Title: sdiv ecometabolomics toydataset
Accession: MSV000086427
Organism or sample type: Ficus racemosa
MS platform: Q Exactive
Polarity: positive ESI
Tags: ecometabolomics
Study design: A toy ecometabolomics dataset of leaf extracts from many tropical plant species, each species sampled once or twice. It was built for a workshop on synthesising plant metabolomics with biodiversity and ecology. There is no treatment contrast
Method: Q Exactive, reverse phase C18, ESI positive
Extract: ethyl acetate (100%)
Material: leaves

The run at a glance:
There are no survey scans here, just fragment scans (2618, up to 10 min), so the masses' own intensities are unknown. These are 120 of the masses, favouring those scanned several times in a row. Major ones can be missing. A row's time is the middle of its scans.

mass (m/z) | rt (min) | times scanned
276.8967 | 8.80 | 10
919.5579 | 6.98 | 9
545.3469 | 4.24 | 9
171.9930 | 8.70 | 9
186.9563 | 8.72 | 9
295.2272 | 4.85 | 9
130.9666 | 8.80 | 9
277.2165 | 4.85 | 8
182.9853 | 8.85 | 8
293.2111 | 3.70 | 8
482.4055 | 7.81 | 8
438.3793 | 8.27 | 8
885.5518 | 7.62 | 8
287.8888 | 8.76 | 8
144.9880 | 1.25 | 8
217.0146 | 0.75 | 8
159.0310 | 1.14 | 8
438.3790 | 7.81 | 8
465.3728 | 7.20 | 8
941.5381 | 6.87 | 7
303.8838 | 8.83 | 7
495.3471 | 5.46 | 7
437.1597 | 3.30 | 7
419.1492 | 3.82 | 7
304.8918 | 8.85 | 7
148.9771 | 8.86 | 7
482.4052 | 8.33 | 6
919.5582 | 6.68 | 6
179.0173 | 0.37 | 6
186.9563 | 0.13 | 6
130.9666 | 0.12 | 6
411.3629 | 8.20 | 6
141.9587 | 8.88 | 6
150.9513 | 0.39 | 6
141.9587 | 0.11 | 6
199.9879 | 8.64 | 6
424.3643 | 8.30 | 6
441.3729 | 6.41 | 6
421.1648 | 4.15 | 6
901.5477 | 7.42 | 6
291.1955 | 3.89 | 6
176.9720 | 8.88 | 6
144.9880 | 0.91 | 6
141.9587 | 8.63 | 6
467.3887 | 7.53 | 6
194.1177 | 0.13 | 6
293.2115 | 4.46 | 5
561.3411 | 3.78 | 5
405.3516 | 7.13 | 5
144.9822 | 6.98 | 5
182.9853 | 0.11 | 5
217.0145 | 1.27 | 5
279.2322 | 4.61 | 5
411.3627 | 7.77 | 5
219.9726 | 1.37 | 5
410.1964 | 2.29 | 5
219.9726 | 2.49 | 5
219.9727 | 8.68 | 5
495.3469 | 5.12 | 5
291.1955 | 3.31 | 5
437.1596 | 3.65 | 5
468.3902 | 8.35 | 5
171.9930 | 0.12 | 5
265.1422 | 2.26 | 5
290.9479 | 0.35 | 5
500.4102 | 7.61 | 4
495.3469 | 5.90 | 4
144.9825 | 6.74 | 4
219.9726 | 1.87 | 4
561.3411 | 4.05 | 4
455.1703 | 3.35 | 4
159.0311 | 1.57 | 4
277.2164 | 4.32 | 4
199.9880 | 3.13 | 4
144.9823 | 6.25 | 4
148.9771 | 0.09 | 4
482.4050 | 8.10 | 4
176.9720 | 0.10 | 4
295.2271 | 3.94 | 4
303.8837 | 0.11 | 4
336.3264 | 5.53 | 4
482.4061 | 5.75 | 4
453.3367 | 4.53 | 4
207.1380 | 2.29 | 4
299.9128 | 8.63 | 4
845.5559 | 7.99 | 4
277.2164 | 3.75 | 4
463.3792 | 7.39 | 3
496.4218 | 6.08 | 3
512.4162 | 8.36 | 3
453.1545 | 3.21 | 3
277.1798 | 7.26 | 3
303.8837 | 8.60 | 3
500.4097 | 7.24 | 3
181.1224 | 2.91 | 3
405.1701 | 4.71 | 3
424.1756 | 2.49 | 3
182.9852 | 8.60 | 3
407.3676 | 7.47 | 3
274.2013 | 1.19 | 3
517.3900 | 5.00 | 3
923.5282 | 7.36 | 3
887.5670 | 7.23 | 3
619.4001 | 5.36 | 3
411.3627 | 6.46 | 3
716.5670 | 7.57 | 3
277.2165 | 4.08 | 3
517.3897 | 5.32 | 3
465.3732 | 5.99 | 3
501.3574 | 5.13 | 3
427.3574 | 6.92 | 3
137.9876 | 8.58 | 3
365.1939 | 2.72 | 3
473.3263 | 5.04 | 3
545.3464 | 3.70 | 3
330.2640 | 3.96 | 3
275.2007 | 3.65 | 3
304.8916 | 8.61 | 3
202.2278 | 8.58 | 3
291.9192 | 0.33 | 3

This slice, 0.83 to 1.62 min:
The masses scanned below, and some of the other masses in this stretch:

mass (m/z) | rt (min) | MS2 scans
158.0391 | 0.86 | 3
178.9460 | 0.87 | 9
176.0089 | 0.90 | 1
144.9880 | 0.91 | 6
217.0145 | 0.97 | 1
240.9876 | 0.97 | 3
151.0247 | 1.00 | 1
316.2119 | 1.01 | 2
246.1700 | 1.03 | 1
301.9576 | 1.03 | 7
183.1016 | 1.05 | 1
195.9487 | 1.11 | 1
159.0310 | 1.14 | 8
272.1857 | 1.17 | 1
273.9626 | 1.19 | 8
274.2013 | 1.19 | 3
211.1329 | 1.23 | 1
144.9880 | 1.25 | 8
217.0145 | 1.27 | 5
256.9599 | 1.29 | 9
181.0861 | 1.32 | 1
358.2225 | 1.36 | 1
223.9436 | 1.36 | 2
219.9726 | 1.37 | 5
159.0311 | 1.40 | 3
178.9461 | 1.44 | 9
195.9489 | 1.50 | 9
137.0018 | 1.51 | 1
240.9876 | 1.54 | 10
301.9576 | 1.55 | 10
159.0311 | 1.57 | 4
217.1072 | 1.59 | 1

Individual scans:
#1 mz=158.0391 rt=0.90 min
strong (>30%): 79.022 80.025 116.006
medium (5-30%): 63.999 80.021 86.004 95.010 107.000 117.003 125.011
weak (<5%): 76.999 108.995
Tentative composition C4H13O2S2+. What was isolated is the M+1 isotope of that ion.

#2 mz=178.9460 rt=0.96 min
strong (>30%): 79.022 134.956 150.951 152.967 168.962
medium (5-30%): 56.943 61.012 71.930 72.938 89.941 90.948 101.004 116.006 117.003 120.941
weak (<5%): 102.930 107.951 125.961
Reads as inorganic or metal-containing ion. Estimated probability 0.80.

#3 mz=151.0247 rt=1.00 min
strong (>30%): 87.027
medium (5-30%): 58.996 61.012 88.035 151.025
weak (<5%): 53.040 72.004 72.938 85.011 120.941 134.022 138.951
Tentative composition C5H11OS2+. Estimated probability 0.57.
Annotated peaks:
m/z 58.996 C2H3S+ loss of C3H8OS
m/z 61.012 C2H5S+ loss of C3H6OS
m/z 87.027 C4H7S+ loss of CH4OS
m/z 151.025 precursor

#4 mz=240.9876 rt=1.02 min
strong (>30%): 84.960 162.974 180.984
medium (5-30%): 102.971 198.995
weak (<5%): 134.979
Reads as inorganic or metal-containing ion. Estimated probability 0.80.

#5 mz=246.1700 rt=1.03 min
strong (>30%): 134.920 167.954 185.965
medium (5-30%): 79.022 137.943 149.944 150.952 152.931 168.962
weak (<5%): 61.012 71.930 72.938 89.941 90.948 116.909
Tentative composition C12H24NO4+. Much of the strong signal is not assigned to this ion.

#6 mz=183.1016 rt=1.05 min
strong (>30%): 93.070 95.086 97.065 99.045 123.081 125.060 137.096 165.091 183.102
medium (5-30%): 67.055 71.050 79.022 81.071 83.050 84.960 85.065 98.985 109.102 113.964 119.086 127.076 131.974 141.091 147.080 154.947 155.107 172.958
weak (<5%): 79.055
The ion is C10H15O3+. Estimated probability 1.00.
Annotated peaks:
m/z 67.055 C5H7+
m/z 71.050 C4H7O+
m/z 79.055 C6H7+
m/z 81.071 C6H9+
m/z 83.050 C5H7O+
m/z 85.065 C5H9O+ loss of C5H6O2
m/z 93.070 C7H9+ loss of C3H6O3
m/z 95.086 C7H11+ loss of C3H4O3
m/z 97.065 C6H9O+ loss of C4H6O2
m/z 99.045 C5H7O2+ loss of C5H8O
m/z 109.102 C8H13+ loss of C2H2O3
m/z 119.086 C9H11+ loss of CH2O2 + H2O
m/z 123.081 C8H11O+ loss of C2H4O2
m/z 125.060 C7H9O2+ loss of C3H6O
m/z 127.076 C7H11O2+ loss of C3H4O
m/z 137.096 C9H13O+ loss of CH2O2
m/z 141.091 C8H13O2+ loss of C2H2O
m/z 147.080 C10H11O+ loss of 2 H2O
m/z 155.107 C9H15O2+ loss of CO
m/z 165.091 C10H13O2+ loss of H2O
m/z 183.102 precursor

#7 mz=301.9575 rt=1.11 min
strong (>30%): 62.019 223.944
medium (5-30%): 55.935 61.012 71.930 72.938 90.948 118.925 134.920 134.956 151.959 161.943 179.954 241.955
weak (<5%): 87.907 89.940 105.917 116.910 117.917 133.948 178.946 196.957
Reads as inorganic or metal-containing ion. Estimated probability 0.80.

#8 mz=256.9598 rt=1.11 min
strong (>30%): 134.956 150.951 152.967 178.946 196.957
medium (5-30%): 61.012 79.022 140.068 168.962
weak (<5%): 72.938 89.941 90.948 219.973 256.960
Reads as inorganic or metal-containing ion. Estimated probability 0.80.

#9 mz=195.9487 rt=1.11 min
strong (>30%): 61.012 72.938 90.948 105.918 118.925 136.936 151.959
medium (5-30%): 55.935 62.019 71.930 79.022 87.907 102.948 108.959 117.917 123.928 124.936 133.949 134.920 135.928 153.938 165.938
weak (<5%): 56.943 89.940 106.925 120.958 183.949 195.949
Reads as inorganic or metal-containing ion. Estimated probability 0.80.

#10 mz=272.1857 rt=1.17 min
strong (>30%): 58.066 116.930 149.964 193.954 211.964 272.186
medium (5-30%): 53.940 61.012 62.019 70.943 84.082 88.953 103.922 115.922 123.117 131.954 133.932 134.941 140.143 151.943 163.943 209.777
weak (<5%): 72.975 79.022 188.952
The ion is C14H26NO4+. This scan alone may not settle the call. Much of the strong signal is not assigned to this ion.

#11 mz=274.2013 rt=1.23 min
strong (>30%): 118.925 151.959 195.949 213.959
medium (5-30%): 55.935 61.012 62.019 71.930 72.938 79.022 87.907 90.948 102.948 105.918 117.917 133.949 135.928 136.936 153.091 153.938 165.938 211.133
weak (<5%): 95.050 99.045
Reads as inorganic or metal-containing ion. Estimated probability 0.80.

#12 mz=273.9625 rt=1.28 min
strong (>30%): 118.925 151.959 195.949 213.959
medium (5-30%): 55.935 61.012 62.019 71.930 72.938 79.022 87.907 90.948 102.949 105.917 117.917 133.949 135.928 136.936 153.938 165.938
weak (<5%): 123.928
Reads as inorganic or metal-containing ion. Estimated probability 0.80.

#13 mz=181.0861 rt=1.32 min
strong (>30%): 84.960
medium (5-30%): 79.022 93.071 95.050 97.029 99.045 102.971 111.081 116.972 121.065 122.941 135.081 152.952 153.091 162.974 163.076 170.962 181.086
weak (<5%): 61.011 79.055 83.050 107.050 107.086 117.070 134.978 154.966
The ion is C10H13O3+. Much of the strong signal is not assigned to this ion.

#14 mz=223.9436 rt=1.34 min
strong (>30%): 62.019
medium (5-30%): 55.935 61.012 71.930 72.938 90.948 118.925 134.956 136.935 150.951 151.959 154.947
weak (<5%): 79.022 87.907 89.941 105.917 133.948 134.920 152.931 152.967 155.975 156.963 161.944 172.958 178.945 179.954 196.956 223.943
Reads as inorganic or metal-containing ion. Estimated probability 0.80.

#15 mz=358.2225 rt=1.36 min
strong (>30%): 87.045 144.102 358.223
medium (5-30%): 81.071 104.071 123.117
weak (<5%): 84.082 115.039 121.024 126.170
The ion is C18H32NO6+. Estimated probability 0.91.
Annotated peaks:
m/z 81.071 C6H9+
m/z 87.045 C4H7O2+
m/z 104.071 C4H10NO2+
m/z 123.117 C9H15+
m/z 144.102 C7H14NO2+
m/z 358.223 precursor

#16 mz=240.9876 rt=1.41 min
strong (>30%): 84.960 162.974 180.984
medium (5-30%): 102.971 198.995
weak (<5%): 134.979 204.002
Reads as inorganic or metal-containing ion. Estimated probability 0.80.

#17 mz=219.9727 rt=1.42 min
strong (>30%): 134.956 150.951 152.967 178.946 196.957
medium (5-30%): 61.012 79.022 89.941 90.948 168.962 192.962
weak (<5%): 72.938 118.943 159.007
Reads as inorganic or metal-containing ion. Estimated probability 0.80.

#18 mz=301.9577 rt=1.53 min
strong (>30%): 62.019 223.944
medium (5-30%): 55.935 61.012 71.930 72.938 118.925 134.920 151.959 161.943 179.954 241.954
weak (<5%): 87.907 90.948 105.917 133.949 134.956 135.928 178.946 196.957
Reads as inorganic or metal-containing ion. Estimated probability 0.80.

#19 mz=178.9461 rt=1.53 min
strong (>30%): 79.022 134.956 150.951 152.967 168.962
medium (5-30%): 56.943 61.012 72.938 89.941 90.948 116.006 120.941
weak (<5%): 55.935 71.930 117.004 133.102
Reads as inorganic or metal-containing ion. Estimated probability 0.80.

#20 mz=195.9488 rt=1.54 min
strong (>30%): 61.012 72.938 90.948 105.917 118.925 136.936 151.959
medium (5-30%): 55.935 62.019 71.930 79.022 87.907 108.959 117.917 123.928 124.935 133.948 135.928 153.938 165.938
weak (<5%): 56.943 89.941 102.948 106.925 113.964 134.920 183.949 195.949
Reads as inorganic or metal-containing ion. Estimated probability 0.80.

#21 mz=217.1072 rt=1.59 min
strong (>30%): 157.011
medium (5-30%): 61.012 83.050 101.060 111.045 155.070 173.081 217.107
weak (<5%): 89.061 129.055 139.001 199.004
Tentative composition C10H17O5+. Much of the strong signal is not assigned to this ion.

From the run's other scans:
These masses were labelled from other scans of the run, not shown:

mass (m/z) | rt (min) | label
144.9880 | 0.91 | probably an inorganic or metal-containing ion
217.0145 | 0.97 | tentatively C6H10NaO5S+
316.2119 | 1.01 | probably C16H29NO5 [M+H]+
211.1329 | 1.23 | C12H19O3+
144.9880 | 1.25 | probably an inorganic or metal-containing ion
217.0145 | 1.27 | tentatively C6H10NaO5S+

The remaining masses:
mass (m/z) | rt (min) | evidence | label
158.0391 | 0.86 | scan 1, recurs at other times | perhaps an isotope peak of C4H13O2S2+ (perhaps background, or a peak's tail)
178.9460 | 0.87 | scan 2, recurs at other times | probably an inorganic or metal-containing ion (perhaps background, or a peak's tail)
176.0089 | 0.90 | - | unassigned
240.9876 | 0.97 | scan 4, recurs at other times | probably an inorganic or metal-containing ion (perhaps background, or a peak's tail)
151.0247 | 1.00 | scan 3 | tentatively C5H11OS2+
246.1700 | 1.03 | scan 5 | tentatively C12H24NO4+ (the spectrum may be mixed)
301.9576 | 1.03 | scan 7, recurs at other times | probably an inorganic or metal-containing ion (perhaps background, or a peak's tail)
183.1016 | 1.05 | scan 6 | C10H15O3+
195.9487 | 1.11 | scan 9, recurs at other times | probably an inorganic or metal-containing ion (perhaps background, or a peak's tail)
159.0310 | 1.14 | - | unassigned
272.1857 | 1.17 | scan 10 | probably C14H26NO4+ (the spectrum may be mixed)
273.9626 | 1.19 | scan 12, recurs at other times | probably an inorganic or metal-containing ion (perhaps background, or a peak's tail)
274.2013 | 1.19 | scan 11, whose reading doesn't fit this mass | unassigned
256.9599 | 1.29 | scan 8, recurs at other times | probably an inorganic or metal-containing ion (perhaps background, or a peak's tail)
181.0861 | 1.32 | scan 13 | probably C10H13O3+ (the spectrum may be mixed)
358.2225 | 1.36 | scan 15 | C18H32NO6+
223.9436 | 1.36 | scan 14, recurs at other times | probably an inorganic or metal-containing ion (perhaps background, or a peak's tail)
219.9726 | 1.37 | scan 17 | probably an inorganic or metal-containing ion
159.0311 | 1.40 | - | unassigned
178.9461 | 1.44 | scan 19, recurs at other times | probably an inorganic or metal-containing ion (perhaps background, or a peak's tail)
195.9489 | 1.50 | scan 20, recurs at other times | probably an inorganic or metal-containing ion (perhaps background, or a peak's tail)
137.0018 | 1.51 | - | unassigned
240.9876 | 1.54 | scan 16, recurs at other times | probably an inorganic or metal-containing ion (perhaps background, or a peak's tail)
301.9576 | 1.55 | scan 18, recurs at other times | probably an inorganic or metal-containing ion (perhaps background, or a peak's tail)
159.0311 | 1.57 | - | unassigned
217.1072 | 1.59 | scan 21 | tentatively C10H17O5+ (the spectrum may be mixed)